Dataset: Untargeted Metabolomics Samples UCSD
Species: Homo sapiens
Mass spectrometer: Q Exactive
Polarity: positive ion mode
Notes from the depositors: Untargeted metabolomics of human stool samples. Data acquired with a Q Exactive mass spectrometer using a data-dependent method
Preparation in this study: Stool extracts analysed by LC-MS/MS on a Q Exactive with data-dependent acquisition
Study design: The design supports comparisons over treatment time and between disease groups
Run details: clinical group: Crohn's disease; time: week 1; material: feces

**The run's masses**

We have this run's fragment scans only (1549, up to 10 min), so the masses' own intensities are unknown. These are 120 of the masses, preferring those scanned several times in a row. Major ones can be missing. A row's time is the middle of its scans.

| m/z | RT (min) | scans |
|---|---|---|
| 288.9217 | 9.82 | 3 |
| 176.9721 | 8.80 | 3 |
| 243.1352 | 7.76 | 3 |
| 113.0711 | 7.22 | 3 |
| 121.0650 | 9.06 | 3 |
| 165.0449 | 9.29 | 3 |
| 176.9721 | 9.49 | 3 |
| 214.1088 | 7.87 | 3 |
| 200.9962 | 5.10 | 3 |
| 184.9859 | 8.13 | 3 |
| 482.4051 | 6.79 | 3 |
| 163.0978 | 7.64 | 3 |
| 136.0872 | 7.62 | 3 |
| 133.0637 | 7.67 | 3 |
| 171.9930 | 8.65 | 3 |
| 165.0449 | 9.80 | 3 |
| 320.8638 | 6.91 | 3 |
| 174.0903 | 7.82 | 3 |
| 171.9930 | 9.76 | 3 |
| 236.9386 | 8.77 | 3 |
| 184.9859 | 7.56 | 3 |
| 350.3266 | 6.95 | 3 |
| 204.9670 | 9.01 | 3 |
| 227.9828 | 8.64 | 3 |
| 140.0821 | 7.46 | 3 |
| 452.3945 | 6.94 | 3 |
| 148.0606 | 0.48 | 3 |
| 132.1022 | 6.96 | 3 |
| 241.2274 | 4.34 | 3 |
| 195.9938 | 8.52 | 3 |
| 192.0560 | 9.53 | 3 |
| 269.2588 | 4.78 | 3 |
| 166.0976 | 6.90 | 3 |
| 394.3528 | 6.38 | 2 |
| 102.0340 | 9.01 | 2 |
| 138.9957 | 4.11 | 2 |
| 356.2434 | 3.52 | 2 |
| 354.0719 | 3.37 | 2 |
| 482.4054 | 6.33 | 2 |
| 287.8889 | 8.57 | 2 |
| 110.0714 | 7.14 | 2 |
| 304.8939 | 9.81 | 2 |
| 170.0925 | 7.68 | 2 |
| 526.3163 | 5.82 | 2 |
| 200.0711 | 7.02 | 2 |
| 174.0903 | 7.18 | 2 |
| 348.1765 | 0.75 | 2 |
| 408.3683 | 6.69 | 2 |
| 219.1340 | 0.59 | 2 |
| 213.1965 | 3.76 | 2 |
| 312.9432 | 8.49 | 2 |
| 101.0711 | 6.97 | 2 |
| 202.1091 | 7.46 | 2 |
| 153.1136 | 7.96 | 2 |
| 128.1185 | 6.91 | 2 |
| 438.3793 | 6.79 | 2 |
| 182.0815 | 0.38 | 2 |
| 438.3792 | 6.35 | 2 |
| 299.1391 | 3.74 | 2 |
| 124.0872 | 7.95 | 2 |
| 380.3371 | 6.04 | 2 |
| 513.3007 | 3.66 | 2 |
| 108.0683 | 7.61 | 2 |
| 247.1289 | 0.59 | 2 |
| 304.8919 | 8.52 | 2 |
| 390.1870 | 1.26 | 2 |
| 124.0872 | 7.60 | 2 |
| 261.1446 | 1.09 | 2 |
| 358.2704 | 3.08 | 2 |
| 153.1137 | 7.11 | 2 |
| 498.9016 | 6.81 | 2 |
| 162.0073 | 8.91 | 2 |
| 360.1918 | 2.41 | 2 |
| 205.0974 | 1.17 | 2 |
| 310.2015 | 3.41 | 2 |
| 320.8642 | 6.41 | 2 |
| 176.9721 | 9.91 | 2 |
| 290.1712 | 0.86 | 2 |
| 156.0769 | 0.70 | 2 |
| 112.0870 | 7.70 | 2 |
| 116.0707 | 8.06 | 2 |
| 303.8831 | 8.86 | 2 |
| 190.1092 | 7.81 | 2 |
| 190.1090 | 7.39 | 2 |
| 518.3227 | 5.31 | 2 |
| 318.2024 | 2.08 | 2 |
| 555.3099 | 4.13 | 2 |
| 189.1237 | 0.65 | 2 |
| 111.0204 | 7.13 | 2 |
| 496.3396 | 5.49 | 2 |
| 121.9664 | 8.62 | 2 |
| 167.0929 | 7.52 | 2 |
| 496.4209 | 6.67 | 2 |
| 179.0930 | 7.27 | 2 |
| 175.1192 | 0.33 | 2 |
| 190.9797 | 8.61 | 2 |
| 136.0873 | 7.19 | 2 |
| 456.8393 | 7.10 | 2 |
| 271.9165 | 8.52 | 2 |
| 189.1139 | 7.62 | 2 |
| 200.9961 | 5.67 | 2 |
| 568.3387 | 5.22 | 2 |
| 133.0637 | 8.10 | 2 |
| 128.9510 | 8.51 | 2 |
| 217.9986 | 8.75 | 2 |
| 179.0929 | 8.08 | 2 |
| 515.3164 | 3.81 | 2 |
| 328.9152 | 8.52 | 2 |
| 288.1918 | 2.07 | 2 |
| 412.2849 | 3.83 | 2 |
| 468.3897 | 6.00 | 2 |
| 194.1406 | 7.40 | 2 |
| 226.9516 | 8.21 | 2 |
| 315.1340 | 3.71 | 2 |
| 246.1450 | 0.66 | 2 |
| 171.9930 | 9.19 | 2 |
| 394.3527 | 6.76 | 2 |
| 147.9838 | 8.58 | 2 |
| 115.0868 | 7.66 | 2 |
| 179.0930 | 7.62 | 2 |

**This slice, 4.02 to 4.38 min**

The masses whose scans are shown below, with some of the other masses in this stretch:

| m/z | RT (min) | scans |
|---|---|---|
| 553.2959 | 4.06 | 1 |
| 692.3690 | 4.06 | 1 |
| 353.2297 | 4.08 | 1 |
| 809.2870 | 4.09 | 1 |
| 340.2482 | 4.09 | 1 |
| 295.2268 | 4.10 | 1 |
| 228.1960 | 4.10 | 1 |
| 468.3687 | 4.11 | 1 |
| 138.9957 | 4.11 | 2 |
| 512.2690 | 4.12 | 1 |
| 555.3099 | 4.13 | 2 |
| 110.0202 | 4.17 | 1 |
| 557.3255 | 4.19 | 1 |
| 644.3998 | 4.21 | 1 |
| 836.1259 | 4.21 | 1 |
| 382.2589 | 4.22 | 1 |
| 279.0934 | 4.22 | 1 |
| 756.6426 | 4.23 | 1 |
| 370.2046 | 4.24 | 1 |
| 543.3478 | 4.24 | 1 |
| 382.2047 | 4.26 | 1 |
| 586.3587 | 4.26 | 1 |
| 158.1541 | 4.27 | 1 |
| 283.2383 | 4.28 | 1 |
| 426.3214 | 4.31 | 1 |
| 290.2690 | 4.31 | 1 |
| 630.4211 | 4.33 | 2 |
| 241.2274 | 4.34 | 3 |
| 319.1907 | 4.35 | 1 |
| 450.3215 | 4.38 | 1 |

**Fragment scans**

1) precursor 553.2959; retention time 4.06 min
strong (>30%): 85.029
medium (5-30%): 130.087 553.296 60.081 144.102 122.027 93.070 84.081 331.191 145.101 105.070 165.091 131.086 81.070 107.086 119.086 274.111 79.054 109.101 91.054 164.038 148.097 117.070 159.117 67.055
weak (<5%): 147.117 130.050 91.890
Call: Ion formula probably C28H45N2O7S+. This ion alone may not settle the call. (p = 0.51).
Peak formulas, by exact mass:
  60.081 C3H10N+
  67.055 C5H7+
  79.054 C6H7+
  81.070 C6H9+
  84.081 C5H10N+
  85.029 C4H5O2+
  91.054 C7H7+
  93.070 C7H9+
  105.070 C8H9+
  107.086 C8H11+
  109.101 C8H13+
  117.070 C9H9+
  119.086 C9H11+
  122.027 C3H8NO2S+
  130.050 C5H8NO3+
  130.087 C6H12NO2+
  131.086 C10H11+
  144.102 C7H14NO2+
  145.101 C11H13+
  147.117 C11H15+
  148.097 C6H14NO3+
  159.117 C12H15+
  164.038 C5H10NO3S+
  165.091 C10H13O2+
  274.111 C12H20NO4S+
  331.191 C20H27O4+
  553.296 C28H45N2O7S+ (precursor)

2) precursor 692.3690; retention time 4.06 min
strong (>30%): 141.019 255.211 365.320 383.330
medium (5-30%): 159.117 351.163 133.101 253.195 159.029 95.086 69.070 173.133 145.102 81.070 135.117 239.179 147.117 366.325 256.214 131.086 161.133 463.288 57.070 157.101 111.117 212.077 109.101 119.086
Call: Low-mass fragments fit 173.133 C13H17+, 161.133 C12H17+, 159.117 C12H15+, 159.029 C6H7O5+, 157.101 C12H13+, 147.117 C11H15+, 145.102 C11H13+, 141.019 C6H5O4+, 135.117 C10H15+, 133.101 C10H13+, 131.086 C10H11+, 119.086 C9H11+, 111.117 C8H15+, 109.101 C8H13+, 95.086 C7H11+, 81.070 C6H9+, 69.070 C5H9+, 57.070 C4H9+.

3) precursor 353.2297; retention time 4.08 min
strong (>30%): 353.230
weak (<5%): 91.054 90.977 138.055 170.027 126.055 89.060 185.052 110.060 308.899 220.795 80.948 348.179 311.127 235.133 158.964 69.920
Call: Ion formula probably C18H34NaO5+. This scan alone may not settle the call.

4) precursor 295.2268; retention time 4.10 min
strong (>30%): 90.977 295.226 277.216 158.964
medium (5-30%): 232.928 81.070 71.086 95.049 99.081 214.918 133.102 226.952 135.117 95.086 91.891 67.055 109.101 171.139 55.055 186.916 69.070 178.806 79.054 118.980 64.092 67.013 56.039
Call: Likely formula C18H30O3 ([M+H]+, ion C18H31O3+). Much of the strong signal is not assigned to this ion.

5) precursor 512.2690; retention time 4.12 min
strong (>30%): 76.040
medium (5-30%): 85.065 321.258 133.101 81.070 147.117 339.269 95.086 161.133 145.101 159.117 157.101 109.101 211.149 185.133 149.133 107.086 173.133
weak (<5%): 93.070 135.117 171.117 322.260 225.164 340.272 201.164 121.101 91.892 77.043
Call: Likely formula C26H41NO7S ([M+H]+, ion C26H42NO7S+). (p = 0.72). Class: Steroids and steroid derivatives.
Ranked candidates:
  0.27 CC(CCC(=O)NCC(=O)O)C1CCC2C3CC=C4CC(OS(=O)(=O)O)CCC4(C)C3CCC12C as [M+H]+
  0.05 CC(CCC(=O)NCC(=O)O)C1CCC2C3C(O)CC4CC(OS(=O)(=O)O)CCC4(C)C3CCC12C as [M+H-H2O]+
  0.68 none of these
Peak formulas, by exact mass:
  76.040 C2H6NO2+
  81.070 C6H9+
  85.065 C5H9O+
  93.070 C7H9+
  95.086 C7H11+
  107.086 C8H11+
  109.101 C8H13+
  133.101 C10H13+
  135.117 C10H15+
  145.101 C11H13+
  147.117 C11H15+
  149.133 C11H17+
  157.101 C12H13+
  159.117 C12H15+
  161.133 C12H17+
  171.117 C13H15+
  173.133 C13H17+
  185.133 C14H17+
  201.164 C15H21+
  211.149 C16H19+
  225.164 C17H21+
  321.258 C24H33+
  339.269 C24H35O+

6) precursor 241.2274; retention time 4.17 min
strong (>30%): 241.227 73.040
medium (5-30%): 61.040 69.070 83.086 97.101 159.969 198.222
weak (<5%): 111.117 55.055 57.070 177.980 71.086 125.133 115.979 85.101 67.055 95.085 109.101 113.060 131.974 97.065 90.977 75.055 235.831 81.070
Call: Likely formula C14H28N2O ([M+H]+, ion C14H29N2O+). (p = 0.89).
Ranked candidates for C14H28N2O [M+H]+:
  0.08 4-undecylimidazolidin-2-one, CCCCCCCCCCCC1CNC(=O)N1
  0.07 5,5-dipentyl-1,3-diazinan-2-one, CCCCCC1(CCCCC)CNC(=O)NC1
  0.04 4,5,6-tri(propan-2-yl)-1,3-diazepan-2-one, CC(C)C1CNC(=O)NC(C(C)C)C1C(C)C
  0.03 CCCCCC1(CCCCC)CCNC(=O)N1 (in silico)
  0.78 none of these
Peak formulas, by exact mass:
  55.055 C4H7+
  57.070 C4H9+
  69.070 C5H9+
  73.040 C2H5N2O+
  83.086 C6H11+
  97.101 C7H13+
  111.117 C8H15+
  198.222 C13H28N+ (loss of HNCO)
  241.227 C14H29N2O+ (precursor)

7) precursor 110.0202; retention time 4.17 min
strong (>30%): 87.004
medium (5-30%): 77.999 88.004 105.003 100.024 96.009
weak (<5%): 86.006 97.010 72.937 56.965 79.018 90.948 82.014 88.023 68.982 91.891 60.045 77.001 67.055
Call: Reads as inorganic or metal-containing ion. (p = 0.91)

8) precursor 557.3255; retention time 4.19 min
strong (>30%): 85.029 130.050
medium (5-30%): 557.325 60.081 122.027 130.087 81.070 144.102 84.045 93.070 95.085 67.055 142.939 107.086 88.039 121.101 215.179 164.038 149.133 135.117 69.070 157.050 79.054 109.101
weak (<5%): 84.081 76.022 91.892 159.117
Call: Low-mass fragments fit 157.050 C7H9O4+, 149.133 C11H17+, 144.102 C7H14NO2+, 135.117 C10H15+, 130.087 C6H12NO2+, 130.050 C5H8NO3+, 121.101 C9H13+, 109.101 C8H13+, 107.086 C8H11+, 95.085 C7H11+, 93.070 C7H9+, 88.039 C3H6NO2+, 85.029 C4H5O2+, 84.045 C4H6NO+, 81.070 C6H9+, 79.054 C6H7+, 69.070 C5H9+, 67.055 C5H7+, 60.081 C3H10N+. Ranked ion formulas (unconfirmed): C28H49N2O7S+ 0.17.

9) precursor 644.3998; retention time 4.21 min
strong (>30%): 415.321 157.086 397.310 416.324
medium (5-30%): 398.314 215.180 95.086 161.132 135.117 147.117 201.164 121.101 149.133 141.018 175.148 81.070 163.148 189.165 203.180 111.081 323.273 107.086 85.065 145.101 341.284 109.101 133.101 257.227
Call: Low-mass fragments fit 163.148 C12H19+, 161.132 C12H17+, 157.086 C8H13O3+, 149.133 C11H17+, 147.117 C11H15+, 145.101 C11H13+, 141.018 C6H5O4+, 135.117 C10H15+, 133.101 C10H13+, 121.101 C9H13+, 111.081 C7H11O+, 109.101 C8H13+, 107.086 C8H11+, 95.086 C7H11+, 85.065 C5H9O+, 81.070 C6H9+.

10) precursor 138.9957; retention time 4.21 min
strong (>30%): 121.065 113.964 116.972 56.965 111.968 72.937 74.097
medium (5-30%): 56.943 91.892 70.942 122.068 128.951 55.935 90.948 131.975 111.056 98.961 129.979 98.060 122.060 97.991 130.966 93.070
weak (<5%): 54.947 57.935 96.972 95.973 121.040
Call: Reads as inorganic or metal-containing ion. (p = 0.80)

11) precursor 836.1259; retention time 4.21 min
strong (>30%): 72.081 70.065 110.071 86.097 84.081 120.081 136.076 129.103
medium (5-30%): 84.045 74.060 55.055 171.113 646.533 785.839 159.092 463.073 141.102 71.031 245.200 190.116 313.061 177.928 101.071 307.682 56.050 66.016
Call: Low-mass fragments fit 171.113 C8H15N2O2+, 159.092 C10H11N2+, 141.102 C7H13N2O+, 136.076 C8H10NO+, 129.103 C6H13N2O+, 120.081 C8H10N+, 110.071 C5H8N3+, 101.071 C4H9N2O+, 86.097 C5H12N+, 84.081 C5H10N+, 84.045 C4H6NO+, 74.060 C3H8NO+, 72.081 C4H10N+, 70.065 C4H8N+, 56.050 C3H6N+, 55.055 C4H7+.

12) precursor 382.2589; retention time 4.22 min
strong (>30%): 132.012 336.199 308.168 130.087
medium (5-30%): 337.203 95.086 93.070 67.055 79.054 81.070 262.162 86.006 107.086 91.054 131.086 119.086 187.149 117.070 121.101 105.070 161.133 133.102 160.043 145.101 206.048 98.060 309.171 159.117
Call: Ion formula C21H36NO5+; adduct and structure open. This scan alone may not settle the call.

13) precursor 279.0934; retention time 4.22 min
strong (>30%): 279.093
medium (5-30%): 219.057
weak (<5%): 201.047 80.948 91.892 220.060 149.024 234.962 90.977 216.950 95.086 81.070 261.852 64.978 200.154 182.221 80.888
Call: Ion formula probably C18H16OP+.

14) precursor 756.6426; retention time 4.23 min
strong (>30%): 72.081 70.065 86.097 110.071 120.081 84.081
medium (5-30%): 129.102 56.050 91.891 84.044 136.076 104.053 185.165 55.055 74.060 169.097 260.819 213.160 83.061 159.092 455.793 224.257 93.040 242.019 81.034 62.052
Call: Low-mass fragments fit 159.092 C10H11N2+, 136.076 C8H10NO+, 129.102 C6H13N2O+, 120.081 C8H10N+, 110.071 C5H8N3+, 86.097 C5H12N+, 84.081 C5H10N+, 84.044 C4H6NO+, 83.061 C4H7N2+, 74.060 C3H8NO+, 72.081 C4H10N+, 70.065 C4H8N+, 56.050 C3H6N+, 55.055 C4H7+.

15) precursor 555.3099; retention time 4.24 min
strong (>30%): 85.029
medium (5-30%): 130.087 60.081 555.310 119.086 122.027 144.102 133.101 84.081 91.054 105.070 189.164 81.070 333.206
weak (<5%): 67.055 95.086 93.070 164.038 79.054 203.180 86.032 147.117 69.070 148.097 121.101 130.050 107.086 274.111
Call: Ranked ion formulas (unconfirmed): C28H47N2O7S+ 0.64. Assuming C28H47N2O7S+: assigned ions: 333.206 C20H29O4+, 189.164 C14H21+, 164.038 C5H10NO3S+, 144.102 C7H14NO2+, 133.101 C10H13+, 130.087 C6H12NO2+, 122.027 C3H8NO2S+, 119.086 C9H11+, 105.070 C8H9+, 95.086 C7H11+, 93.070 C7H9+, 91.054 C7H7+, 85.029 C4H5O2+, 84.081 C5H10N+, 81.070 C6H9+, 67.055 C5H7+, 60.081 C3H10N+.

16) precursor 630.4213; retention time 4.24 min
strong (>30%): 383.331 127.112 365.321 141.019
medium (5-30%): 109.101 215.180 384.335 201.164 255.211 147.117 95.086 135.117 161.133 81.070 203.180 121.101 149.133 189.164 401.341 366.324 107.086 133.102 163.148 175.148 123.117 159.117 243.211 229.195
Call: Likely formula C33H56O10 ([M+NH4]+, ion C33H60NO10+). (p = 0.95). Class: Steroids and steroid derivatives.
Peak formulas, by exact mass:
  81.070 C6H9+
  95.086 C7H11+
  107.086 C8H11+
  109.101 C8H13+
  121.101 C9H13+
  123.117 C9H15+
  127.112 C8H15O+
  133.102 C10H13+
  135.117 C10H15+
  141.019 C6H5O4+
  147.117 C11H15+
  149.133 C11H17+
  159.117 C12H15+
  161.133 C12H17+
  163.148 C12H19+
  175.148 C13H19+
  189.164 C14H21+
  201.164 C15H21+
  203.180 C15H23+
  215.180 C16H23+
  229.195 C17H25+
  243.211 C18H27+
  255.211 C19H27+
  401.341 C27H45O2+

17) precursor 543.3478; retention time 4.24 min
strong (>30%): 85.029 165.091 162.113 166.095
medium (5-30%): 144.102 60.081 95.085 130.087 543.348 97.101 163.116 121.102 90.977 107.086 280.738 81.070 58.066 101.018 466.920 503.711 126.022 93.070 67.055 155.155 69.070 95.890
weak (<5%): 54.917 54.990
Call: Low-mass fragments fit 162.113 C7H16NO3+, 144.102 C7H14NO2+, 130.087 C6H12NO2+, 121.102 C9H13+, 107.086 C8H11+, 97.101 C7H13+, 95.085 C7H11+, 93.070 C7H9+, 85.029 C4H5O2+, 81.070 C6H9+, 69.070 C5H9+, 67.055 C5H7+, 60.081 C3H10N+, 58.066 C3H8N+.

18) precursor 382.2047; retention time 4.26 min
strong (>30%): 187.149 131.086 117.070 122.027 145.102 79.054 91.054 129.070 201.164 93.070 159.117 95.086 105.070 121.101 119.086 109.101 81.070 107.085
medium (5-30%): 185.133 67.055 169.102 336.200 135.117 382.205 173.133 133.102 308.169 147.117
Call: Likely formula C20H31NO4S ([M+H]+, ion C20H32NO4S+). (p = 0.78). Class: Carboxylic acids and derivatives.
Peak formulas, by exact mass:
  67.055 C5H7+
  79.054 C6H7+
  81.070 C6H9+
  91.054 C7H7+
  93.070 C7H9+
  95.086 C7H11+
  105.070 C8H9+
  107.085 C8H11+
  109.101 C8H13+
  117.070 C9H9+
  119.086 C9H11+
  121.101 C9H13+
  122.027 C3H8NO2S+
  129.070 C10H9+
  131.086 C10H11+
  133.102 C10H13+
  135.117 C10H15+
  145.102 C11H13+
  147.117 C11H15+
  159.117 C12H15+
  169.102 C13H13+
  173.133 C13H17+
  185.133 C14H17+
  187.149 C14H19+
  201.164 C15H21+
  308.169 C17H26NO2S+ (loss of C3H6O2)
  336.200 C19H30NO2S+ (loss of CH2O2)
  382.205 C20H32NO4S+ (precursor)

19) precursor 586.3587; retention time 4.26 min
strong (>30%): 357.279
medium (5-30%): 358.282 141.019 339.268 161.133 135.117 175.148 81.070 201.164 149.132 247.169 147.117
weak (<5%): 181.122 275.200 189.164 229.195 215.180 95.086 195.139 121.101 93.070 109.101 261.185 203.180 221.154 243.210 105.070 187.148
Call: Likely formula C30H48O10 ([M+NH4]+, ion C30H52NO10+). (p = 0.99). Class: Steroids and steroid derivatives.
Ranked candidates for C30H48O10 [M+NH4]+:
  0.14 CC(CCC(=O)O)C1CCC2C3C(O)CC4CC(OC5OC(C(=O)O)C(O)C(O)C5O)CCC4(C)C3CCC12C
  0.11 chenodeoxycholoyl-24-O-(beta-glucuronate), CC(CCC(=O)OC1OC(C(=O)O)C(O)C(O)C1O)C1CCC2C3C(O)CC4CC(O)CCC4(C)C3CCC12C
  0.06 hyodeoxycholate 6-O-(beta-glucuronate), CC(CCC(=O)O)C1CCC2C3CC(OC4OC(C(=O)O)C(O)C(O)C4O)C4CC(O)CCC4(C)C3CCC12C
  0.05 deoxycholic acid 3-glucuronide, CC(CCC(=O)O)C1CCC2C3CCC4CC(OC5OC(C(=O)O)C(O)C(O)C5O)CCC4(C)C3CC(O)C12C
  0.64 none of these
Peak formulas, by exact mass:
  81.070 C6H9+
  93.070 C7H9+
  95.086 C7H11+
  121.101 C9H13+
  135.117 C10H15+
  141.019 C6H5O4+
  147.117 C11H15+
  149.132 C11H17+
  161.133 C12H17+
  175.148 C13H19+
  181.122 C11H17O2+
  189.164 C14H21+
  195.139 C12H19O2+
  201.164 C15H21+
  215.180 C16H23+
  229.195 C17H25+
  247.169 C16H23O2+
  275.200 C18H27O2+
  357.279 C24H37O2+

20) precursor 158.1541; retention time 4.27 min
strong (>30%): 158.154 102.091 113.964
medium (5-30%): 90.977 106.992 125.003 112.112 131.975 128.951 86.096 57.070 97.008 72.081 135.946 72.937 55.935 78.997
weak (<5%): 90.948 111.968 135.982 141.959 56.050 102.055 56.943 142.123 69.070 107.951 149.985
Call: Ion formula C9H20NO+; adduct and structure open.

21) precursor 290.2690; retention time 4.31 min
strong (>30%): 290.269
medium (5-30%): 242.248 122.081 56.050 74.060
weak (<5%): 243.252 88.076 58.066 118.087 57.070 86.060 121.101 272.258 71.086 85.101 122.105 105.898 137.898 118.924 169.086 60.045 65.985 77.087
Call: Ion formula C16H36NO3+; adduct and structure open. (p = 0.99). Class: Organonitrogen compounds.
Peak formulas, by exact mass:
  56.050 C3H6N+
  57.070 C4H9+
  58.066 C3H8N+
  60.045 C2H6NO+
  71.086 C5H11+
  74.060 C3H8NO+
  85.101 C6H13+
  86.060 C4H8NO+
  88.076 C4H10NO+
  118.087 C5H12NO2+
  121.101 C9H13+
  122.081 C4H12NO3+
  242.248 C15H32NO+ (loss of CH4O2)
  272.258 C16H34NO2+ (loss of H2O)
  290.269 C16H36NO3+ (precursor)

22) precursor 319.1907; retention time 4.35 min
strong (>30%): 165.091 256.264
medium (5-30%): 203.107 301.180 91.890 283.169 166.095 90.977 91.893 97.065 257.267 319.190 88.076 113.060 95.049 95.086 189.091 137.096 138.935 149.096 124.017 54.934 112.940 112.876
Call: Ion formula C19H27O4+; adduct and structure open. (p = 0.97).
Peak formulas, by exact mass:
  95.049 C6H7O+
  95.086 C7H11+
  97.065 C6H9O+
  113.060 C6H9O2+
  137.096 C9H13O+
  149.096 C10H13O+
  165.091 C10H13O2+
  189.091 C12H13O2+
  203.107 C13H15O2+
  283.169 C19H23O2+ (loss of 2 H2O)
  301.180 C19H25O3+ (loss of H2O)
  319.190 C19H27O4+ (precursor)

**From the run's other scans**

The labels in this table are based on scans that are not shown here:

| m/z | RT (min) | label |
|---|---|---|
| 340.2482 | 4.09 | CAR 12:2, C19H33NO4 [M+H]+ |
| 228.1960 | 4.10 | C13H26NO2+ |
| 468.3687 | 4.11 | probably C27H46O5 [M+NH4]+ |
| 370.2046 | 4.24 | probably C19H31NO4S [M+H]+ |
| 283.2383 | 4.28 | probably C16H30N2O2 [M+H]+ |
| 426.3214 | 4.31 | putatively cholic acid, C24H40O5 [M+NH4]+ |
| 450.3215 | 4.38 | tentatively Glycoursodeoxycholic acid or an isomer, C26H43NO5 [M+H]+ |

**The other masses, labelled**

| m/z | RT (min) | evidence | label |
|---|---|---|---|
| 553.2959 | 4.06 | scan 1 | tentatively C28H45N2O7S+ |
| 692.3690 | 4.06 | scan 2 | unlabelled |
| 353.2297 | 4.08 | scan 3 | tentatively C18H34NaO5+ |
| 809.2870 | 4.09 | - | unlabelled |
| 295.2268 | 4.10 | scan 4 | probably C18H30O3 [M+H]+ (the spectrum may be mixed) |
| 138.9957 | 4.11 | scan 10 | probably an inorganic or metal-containing ion |
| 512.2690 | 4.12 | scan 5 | probably C26H41NO7S [M+H]+ |
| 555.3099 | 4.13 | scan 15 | unlabelled |
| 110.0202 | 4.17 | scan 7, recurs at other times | probably an inorganic or metal-containing ion (perhaps background, or a peak's tail) |
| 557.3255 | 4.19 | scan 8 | unlabelled |
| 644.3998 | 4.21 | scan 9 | unlabelled |
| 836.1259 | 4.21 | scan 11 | unlabelled |
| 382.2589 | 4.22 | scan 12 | probably C21H36NO5+ |
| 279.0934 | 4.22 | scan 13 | tentatively C18H16OP+ |
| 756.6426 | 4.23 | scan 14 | unlabelled |
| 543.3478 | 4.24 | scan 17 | unlabelled |
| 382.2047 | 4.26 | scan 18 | probably C20H31NO4S [M+H]+ |
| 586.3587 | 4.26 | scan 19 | probably C30H48O10 [M+NH4]+ |
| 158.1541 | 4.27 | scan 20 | probably C9H20NO+ |
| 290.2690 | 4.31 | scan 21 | C16H36NO3+ |
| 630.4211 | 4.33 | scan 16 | probably C33H56O10 [M+NH4]+ |
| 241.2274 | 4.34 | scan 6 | probably C14H28N2O [M+H]+ |
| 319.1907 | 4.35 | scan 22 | C19H27O4+ |